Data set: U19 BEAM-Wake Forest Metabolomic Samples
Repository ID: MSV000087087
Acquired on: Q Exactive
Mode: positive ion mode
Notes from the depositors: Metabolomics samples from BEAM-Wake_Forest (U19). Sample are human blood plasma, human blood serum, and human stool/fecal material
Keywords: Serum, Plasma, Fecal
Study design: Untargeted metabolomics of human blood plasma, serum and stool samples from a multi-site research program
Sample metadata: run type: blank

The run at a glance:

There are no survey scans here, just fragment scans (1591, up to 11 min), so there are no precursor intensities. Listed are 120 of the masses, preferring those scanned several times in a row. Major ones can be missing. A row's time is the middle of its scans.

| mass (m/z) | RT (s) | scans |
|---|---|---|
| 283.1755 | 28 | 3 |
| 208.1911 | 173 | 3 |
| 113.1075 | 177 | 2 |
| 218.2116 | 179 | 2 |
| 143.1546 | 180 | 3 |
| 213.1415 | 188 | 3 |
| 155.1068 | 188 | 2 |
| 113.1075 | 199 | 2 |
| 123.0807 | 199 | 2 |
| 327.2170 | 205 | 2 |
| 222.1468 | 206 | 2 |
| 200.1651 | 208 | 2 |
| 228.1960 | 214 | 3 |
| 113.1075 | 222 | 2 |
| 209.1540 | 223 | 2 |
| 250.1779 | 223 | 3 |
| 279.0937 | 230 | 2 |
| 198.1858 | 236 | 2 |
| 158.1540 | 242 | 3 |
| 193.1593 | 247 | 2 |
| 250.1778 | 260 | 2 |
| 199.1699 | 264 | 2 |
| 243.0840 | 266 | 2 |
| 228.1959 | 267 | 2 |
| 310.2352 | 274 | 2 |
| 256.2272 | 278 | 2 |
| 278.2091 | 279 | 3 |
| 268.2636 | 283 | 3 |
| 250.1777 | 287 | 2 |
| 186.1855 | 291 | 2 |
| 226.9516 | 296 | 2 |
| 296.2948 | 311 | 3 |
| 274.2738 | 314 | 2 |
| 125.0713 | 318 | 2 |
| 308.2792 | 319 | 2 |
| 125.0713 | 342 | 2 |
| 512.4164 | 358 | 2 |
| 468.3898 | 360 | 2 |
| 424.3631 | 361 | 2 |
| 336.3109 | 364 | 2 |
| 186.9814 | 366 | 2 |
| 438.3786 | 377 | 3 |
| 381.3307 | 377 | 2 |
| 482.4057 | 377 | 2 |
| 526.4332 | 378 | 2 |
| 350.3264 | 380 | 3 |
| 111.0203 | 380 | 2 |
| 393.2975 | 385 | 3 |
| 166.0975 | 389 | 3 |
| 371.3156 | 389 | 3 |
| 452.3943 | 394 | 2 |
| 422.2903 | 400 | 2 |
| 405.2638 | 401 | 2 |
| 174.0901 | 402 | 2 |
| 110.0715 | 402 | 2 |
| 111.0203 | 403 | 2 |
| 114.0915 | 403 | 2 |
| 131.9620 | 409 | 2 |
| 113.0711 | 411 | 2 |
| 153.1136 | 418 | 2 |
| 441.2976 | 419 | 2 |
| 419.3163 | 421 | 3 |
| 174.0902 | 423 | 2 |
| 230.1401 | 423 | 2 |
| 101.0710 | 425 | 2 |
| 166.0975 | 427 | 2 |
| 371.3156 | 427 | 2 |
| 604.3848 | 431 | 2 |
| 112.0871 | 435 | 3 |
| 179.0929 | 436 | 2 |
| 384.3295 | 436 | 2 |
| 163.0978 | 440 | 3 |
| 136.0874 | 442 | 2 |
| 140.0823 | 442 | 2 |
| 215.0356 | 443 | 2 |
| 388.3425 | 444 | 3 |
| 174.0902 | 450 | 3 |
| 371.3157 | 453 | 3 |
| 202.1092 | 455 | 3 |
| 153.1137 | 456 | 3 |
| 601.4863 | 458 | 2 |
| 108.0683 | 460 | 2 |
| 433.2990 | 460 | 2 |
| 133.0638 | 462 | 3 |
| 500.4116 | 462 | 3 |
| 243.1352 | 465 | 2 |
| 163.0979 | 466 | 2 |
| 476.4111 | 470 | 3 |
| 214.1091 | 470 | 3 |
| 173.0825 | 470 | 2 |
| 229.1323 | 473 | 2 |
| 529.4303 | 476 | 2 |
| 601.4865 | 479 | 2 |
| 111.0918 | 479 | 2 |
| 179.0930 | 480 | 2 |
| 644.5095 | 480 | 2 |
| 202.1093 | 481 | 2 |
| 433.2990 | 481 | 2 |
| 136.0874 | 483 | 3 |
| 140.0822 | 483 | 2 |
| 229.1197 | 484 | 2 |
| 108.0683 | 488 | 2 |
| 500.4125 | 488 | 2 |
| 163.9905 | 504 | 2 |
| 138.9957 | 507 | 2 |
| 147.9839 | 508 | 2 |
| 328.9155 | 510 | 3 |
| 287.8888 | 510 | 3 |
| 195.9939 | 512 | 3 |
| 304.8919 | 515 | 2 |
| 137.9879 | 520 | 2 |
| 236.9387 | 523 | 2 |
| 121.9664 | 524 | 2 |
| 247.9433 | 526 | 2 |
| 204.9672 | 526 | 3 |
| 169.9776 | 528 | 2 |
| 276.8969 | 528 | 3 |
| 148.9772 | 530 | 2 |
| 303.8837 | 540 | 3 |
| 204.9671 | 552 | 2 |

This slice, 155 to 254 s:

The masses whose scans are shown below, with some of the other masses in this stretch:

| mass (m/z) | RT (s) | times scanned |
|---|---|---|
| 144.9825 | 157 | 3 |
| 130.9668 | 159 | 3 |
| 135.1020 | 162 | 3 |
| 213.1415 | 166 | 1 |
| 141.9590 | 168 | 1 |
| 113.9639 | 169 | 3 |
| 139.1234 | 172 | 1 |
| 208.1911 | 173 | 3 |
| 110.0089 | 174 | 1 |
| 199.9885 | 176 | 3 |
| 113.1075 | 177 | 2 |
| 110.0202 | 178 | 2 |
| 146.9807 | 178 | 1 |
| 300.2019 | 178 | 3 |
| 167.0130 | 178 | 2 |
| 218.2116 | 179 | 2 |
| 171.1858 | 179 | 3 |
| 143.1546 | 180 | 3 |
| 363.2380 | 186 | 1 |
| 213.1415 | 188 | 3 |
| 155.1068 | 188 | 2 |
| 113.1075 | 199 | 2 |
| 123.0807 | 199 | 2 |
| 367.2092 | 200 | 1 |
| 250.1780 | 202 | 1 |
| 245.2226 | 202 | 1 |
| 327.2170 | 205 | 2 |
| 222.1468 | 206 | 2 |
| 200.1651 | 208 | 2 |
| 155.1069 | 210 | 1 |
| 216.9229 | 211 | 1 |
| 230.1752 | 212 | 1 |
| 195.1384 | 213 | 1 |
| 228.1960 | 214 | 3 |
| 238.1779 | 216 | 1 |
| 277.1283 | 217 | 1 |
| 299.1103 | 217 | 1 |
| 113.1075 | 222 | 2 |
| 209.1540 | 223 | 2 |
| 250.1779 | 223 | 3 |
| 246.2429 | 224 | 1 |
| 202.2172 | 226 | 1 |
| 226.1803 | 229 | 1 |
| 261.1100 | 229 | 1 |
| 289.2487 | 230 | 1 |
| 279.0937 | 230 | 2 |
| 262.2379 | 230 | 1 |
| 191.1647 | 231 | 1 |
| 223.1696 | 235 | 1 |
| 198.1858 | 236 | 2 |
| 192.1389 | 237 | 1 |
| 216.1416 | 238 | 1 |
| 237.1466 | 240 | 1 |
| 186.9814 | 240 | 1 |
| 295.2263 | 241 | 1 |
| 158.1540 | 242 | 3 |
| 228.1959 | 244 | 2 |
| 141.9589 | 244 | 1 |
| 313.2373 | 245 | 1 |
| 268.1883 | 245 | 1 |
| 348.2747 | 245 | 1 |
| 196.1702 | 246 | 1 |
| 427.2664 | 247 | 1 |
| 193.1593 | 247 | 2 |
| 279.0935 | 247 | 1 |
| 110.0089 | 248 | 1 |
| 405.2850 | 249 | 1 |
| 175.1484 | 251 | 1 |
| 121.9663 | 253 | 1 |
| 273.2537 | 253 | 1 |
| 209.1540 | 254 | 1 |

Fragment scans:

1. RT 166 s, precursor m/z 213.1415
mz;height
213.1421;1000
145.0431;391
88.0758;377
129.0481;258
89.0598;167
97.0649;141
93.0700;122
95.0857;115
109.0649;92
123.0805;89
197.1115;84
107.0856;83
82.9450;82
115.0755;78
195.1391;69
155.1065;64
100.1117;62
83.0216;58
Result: Small ions: 107.0856 C8H11+, 100.1117 C6H14N+, 95.0857 C7H11+, 93.0700 C7H9+.

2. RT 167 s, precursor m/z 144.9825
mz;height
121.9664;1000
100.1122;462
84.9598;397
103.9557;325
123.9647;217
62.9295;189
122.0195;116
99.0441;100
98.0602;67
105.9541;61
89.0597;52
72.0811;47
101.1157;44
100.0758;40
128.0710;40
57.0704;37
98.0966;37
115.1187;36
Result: Likely inorganic or metal-containing ion. A better scan would help confirm this.

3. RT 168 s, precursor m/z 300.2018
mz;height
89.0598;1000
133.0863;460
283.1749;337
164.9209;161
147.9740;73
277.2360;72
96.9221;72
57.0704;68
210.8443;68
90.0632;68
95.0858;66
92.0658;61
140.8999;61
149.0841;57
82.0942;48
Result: [M+NH4]+ of C12H26O7; best candidate, uncertain: Hexaethylene glycol, OCCOCCOCCOCCOCCOCCO. Likely class: Organooxygen compounds.
Ranked candidates for C12H26O7 [M+NH4]+: Hexaethylene glycol, OCCOCCOCCOCCOCCOCCO (65%); other (35%)
Peak formulas, by exact mass: 283.1749 C12H27O7+ (loss of NH3); 133.0863 C6H13O3+; 95.0858 C7H11+; 89.0598 C4H9O2+; 57.0704 C4H9+

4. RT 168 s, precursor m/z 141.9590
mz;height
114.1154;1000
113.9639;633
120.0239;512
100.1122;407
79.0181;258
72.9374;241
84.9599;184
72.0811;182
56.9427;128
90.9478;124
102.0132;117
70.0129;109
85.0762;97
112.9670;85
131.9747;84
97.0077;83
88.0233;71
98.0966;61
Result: Reads as iron adduct ion (FeC3H4NO2+).

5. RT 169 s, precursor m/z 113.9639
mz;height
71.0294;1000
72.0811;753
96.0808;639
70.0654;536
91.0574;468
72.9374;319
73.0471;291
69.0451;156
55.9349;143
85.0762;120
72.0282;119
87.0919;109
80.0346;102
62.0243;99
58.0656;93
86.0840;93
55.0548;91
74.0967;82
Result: Reads as iron adduct ion (FeC2H4NO+). A better scan would help confirm this.

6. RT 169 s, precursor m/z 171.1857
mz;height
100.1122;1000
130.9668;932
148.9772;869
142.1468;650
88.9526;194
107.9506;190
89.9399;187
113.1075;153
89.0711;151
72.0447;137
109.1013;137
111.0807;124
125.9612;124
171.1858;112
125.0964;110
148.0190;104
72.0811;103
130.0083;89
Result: Ion formula C10H23N2+; adduct and structure open. A better scan would help confirm this. Much of the strong signal is not assigned to this ion.

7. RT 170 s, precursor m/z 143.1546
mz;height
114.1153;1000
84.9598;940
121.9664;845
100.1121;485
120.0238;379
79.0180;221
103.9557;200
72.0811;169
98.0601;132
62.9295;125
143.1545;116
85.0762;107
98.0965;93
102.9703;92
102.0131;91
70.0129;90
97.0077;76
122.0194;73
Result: C8H19N2+; most likely C8H18N2 as [M+H]+. No structure assigned. Much of the strong signal is not assigned to this ion.

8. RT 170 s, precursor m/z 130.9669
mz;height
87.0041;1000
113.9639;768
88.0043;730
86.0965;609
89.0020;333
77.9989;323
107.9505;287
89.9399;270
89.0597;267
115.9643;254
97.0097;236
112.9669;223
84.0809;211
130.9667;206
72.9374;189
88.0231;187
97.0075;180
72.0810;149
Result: Unassigned.

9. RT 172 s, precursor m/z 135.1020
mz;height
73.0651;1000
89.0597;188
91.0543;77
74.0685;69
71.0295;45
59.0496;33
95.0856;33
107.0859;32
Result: Tentative composition C6H15O3+. This spectrum alone may not be enough to confirm it.
Ranked candidates for C6H14O3 [M+H]+: 2-(2-Ethoxyethoxy)ethanol, CCOCCOCCO (44%); other (56%)
Peak formulas, by exact mass: 89.0597 C4H9O2+ (loss of C2H6O); 73.0651 C4H9O+ (loss of C2H6O2)

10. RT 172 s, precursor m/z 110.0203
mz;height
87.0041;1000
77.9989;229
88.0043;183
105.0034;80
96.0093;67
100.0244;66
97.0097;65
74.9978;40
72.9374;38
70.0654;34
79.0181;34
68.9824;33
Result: Likely inorganic or metal-containing ion.

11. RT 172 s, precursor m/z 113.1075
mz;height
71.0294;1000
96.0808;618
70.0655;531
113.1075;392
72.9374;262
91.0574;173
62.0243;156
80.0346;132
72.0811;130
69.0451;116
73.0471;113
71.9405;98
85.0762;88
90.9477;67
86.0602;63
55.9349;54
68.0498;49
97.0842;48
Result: C6H13N2+; most likely C6H12N2 as [M+H]+. No structure assigned.

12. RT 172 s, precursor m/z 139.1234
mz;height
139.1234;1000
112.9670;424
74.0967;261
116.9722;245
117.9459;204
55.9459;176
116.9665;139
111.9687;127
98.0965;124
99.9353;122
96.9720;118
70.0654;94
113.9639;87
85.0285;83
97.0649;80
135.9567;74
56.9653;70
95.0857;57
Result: Tentative composition C8H15N2+. This spectrum alone may not be enough to confirm it.

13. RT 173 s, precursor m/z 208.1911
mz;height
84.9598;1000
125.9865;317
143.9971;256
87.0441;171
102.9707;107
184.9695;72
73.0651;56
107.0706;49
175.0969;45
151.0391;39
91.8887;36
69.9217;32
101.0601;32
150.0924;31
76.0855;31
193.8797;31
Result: Likely inorganic or metal-containing ion. A better scan would help confirm this.

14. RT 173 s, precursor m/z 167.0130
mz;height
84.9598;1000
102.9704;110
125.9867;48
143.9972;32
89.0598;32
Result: Likely inorganic or metal-containing ion.

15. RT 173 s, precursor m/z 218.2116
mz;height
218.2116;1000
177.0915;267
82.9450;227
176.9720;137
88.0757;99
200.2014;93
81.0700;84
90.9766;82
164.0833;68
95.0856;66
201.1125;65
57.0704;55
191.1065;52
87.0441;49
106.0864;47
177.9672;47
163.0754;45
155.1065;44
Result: Ion formula C12H28NO2+; adduct and structure open.

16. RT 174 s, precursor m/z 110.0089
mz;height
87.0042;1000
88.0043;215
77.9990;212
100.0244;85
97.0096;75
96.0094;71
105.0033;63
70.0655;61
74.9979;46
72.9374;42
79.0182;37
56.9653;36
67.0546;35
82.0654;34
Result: Reads as magnesium adduct ion (MgC3H4NO2+).

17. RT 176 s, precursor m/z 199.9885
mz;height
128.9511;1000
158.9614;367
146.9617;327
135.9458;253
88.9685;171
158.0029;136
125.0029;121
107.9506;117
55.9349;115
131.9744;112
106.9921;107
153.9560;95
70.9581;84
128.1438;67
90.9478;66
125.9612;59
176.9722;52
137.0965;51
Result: Likely inorganic or metal-containing ion.

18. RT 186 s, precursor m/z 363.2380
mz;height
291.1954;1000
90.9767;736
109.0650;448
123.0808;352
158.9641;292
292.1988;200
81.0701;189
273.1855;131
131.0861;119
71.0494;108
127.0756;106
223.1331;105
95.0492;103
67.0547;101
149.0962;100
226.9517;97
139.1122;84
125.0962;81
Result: Tentative composition C18H35O7+. Another ion of the same compound would help confirm this.
Peak formulas, by exact mass: 291.1954 C18H27O3+; 273.1855 C18H25O2+; 149.0962 C10H13O+; 139.1122 C9H15O+; 131.0861 C10H11+; 127.0756 C7H11O2+; 125.0962 C8H13O+; 123.0808 C8H11O+; 109.0650 C7H9O+; 95.0492 C6H7O+; 81.0701 C6H9+; 71.0494 C4H7O+; 67.0547 C5H7+

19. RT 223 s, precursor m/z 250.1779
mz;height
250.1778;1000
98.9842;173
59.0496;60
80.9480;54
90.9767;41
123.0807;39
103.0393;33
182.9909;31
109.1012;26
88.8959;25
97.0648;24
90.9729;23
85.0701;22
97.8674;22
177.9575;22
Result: Ion formula C13H25NNaO2+; adduct and structure open. Another ion of the same compound would help confirm this.

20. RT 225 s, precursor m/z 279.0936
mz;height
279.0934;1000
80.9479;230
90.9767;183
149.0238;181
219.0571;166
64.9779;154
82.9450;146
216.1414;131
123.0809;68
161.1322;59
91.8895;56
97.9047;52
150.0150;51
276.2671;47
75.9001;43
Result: Tentative composition C18H16OP+. This spectrum alone may not be enough to confirm it. Much of the strong signal is not assigned to this ion.

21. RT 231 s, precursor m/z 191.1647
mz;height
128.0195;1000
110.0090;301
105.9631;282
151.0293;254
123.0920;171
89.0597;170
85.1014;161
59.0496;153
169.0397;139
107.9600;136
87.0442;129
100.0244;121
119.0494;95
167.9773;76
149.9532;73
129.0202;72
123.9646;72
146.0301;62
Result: C10H23O3+; most likely C10H22O3 as [M+H]+. No structure assigned. Much of the strong signal is not assigned to this ion.

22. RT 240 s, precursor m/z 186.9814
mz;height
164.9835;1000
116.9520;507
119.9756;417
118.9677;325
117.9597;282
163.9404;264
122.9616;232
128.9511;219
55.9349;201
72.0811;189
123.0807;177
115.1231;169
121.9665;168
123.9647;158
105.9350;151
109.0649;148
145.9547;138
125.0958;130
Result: Likely inorganic or metal-containing ion.

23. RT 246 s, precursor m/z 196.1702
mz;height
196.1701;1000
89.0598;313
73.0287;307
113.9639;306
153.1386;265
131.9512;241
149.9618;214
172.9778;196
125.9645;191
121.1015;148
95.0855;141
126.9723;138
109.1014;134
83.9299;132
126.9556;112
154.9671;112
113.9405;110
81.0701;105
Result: Small ions: 153.1386 C9H17N2+, 121.1015 C9H13+, 109.1014 C8H13+, 95.0855 C7H11+, 81.0701 C6H9+.

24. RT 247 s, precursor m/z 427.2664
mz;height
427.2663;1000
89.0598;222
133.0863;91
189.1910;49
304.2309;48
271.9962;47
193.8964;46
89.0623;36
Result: Small ions: 133.0863 C6H13O3+, 89.0598 C4H9O2+.

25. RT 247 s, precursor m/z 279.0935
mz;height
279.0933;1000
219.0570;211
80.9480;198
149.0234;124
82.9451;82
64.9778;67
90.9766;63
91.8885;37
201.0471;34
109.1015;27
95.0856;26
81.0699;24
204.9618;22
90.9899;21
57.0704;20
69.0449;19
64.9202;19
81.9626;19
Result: Ion formula C18H16OP+; adduct and structure open.

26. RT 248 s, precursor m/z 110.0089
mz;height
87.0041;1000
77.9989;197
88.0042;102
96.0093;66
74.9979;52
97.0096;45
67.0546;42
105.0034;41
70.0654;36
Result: Reads as magnesium adduct ion (MgC3H4NO2+).

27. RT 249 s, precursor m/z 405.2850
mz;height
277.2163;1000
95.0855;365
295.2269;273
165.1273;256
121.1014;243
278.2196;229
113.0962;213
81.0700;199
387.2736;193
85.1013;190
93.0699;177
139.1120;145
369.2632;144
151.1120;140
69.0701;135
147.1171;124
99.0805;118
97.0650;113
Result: Tentatively the lipid MG 18:1;O3 (C21H40O7, [M+H]+).
Peak formulas, by exact mass: 387.2736 C21H39O6+ (loss of H2O); 369.2632 C21H37O5+ (loss of 2 H2O); 295.2269 C18H31O3+; 277.2163 C18H29O2+; 165.1273 C11H17O+; 151.1120 C10H15O+; 147.1171 C11H15+; 139.1120 C9H15O+; 121.1014 C9H13+; 113.0962 C7H13O+; 99.0805 C6H11O+; 97.0650 C6H9O+; 95.0855 C7H11+; 93.0699 C7H9+; 85.1013 C6H13+; 81.0700 C6H9+; 69.0701 C5H9+

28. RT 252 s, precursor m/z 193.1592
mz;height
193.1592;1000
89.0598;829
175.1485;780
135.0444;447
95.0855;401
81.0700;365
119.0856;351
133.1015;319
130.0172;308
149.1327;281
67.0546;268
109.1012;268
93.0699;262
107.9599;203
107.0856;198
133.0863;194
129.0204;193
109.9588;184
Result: Ion formula C13H21O+; adduct and structure open. A better scan would help confirm this.
Ranked candidates for C13H20O [M+H]+: Ionone, CC(=O)C=CC1C(C)=CCCC1(C)C (13%); other (87%)
Peak formulas, by exact mass: 193.1592 C13H21O+ (precursor); 175.1485 C13H19+ (loss of H2O); 149.1327 C11H17+ (loss of C2H4O); 133.1015 C10H13+ (loss of C3H8O); 119.0856 C9H11+ (loss of C4H10O); 109.1012 C8H13+ (loss of C5H8O); 107.0856 C8H11+ (loss of C5H10O); 95.0855 C7H11+ (loss of C6H10O); 93.0699 C7H9+; 81.0700 C6H9+; 67.0546 C5H7+

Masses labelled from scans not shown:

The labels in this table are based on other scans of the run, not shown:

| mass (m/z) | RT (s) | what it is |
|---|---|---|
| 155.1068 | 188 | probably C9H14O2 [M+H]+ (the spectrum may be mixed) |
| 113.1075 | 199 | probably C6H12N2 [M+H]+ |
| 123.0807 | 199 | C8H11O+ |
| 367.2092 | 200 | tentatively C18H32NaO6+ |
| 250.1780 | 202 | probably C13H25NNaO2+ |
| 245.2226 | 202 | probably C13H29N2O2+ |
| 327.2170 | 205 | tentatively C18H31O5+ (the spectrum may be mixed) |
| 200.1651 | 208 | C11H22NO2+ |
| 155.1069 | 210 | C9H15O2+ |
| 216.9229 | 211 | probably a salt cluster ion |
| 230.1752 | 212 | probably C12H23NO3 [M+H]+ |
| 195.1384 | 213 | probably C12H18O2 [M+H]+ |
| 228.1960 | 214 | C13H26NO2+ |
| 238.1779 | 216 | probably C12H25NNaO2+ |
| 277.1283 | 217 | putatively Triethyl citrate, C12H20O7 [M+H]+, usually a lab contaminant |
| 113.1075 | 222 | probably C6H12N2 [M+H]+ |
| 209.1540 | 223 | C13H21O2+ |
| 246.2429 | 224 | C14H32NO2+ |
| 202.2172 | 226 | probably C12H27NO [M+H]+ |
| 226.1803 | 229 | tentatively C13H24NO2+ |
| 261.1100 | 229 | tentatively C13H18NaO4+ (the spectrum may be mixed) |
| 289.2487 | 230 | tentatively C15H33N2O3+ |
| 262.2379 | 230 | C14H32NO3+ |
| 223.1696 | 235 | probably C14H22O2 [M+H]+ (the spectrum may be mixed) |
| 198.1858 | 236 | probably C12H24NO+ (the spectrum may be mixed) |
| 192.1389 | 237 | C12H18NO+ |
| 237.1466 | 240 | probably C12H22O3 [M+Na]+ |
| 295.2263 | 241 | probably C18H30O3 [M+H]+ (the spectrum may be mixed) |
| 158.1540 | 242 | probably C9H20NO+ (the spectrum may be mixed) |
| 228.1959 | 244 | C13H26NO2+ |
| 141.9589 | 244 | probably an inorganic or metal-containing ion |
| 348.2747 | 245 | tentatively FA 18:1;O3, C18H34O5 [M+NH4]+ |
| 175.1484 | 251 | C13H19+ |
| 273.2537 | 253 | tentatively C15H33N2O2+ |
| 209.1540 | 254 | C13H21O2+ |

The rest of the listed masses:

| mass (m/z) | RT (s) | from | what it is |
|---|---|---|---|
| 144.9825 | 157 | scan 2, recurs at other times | probably an inorganic or metal-containing ion (perhaps background, or a peak's tail) |
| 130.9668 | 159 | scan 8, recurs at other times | unknown (perhaps background, or a peak's tail) |
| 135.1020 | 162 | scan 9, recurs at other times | tentatively C6H15O3+ (perhaps background, or a peak's tail) |
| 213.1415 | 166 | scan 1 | unknown |
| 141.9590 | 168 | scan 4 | probably an iron adduct ion |
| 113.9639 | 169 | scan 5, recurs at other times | probably an iron adduct ion (perhaps background, or a peak's tail) |
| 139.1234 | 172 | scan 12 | tentatively C8H15N2+ |
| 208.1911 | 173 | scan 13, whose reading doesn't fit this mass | unknown |
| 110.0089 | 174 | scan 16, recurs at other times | probably a magnesium adduct ion (perhaps background, or a peak's tail) |
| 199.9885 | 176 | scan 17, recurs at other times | probably an inorganic or metal-containing ion (perhaps background, or a peak's tail) |
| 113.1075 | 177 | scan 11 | probably C6H12N2 [M+H]+ |
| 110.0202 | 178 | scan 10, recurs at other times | probably an inorganic or metal-containing ion (perhaps background, or a peak's tail) |
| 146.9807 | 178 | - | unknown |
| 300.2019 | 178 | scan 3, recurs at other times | tentatively Hexaethylene glycol, C12H26O7 [M+NH4]+, usually a lab contaminant (perhaps background, or a peak's tail) |
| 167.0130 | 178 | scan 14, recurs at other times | probably an inorganic or metal-containing ion (perhaps background, or a peak's tail) |
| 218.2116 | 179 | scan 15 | probably C12H28NO2+ |
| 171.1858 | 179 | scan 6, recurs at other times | probably C10H23N2+ (the spectrum may be mixed) (perhaps background, or a peak's tail) |
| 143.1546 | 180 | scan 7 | probably C8H18N2 [M+H]+ (the spectrum may be mixed) |
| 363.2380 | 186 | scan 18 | tentatively C18H35O7+ |
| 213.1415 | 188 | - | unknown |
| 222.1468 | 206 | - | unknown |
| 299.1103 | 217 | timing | probably [M+Na]+ of the molecule that gives 277.1283 (putatively Triethyl citrate), usually a lab contaminant |
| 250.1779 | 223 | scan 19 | probably C13H25NNaO2+ |
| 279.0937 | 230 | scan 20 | tentatively C18H16OP+ (the spectrum may be mixed) |
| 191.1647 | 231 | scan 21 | probably C10H22O3 [M+H]+ (the spectrum may be mixed) |
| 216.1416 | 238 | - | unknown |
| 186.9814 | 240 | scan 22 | probably an inorganic or metal-containing ion |
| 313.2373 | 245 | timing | probably [M+H-H2O]+ of the molecule that gives 348.2747 (tentatively FA 18:1;O3) |
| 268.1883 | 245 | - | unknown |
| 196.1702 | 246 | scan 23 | unknown |
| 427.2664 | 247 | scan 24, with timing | probably [M+Na]+ of the molecule that gives 405.2850 (tentatively MG 18:1;O3) |
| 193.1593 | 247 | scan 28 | probably C13H21O+ |
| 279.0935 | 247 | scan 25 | probably C18H16OP+ |
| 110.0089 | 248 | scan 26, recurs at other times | probably a magnesium adduct ion (perhaps background, or a peak's tail) |
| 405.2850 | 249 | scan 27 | tentatively MG 18:1;O3, C21H40O7 [M+H]+ |
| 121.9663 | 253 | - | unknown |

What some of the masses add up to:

- At 217 s, 2 masses probably come from one molecule, putatively Triethyl citrate (C12H20O7), usually a lab contaminant: 277.1283 [M+H]+ and 299.1103 [M+Na]+.
- At 245 s, 2 masses probably come from one molecule, tentatively FA 18:1;O3 (C18H34O5): 348.2747 [M+NH4]+ and 313.2373 [M+H-H2O]+.
- At 249 s, 2 masses probably come from one molecule, tentatively MG 18:1;O3 (C21H40O7): 405.2850 [M+H]+ and 427.2664 [M+Na]+.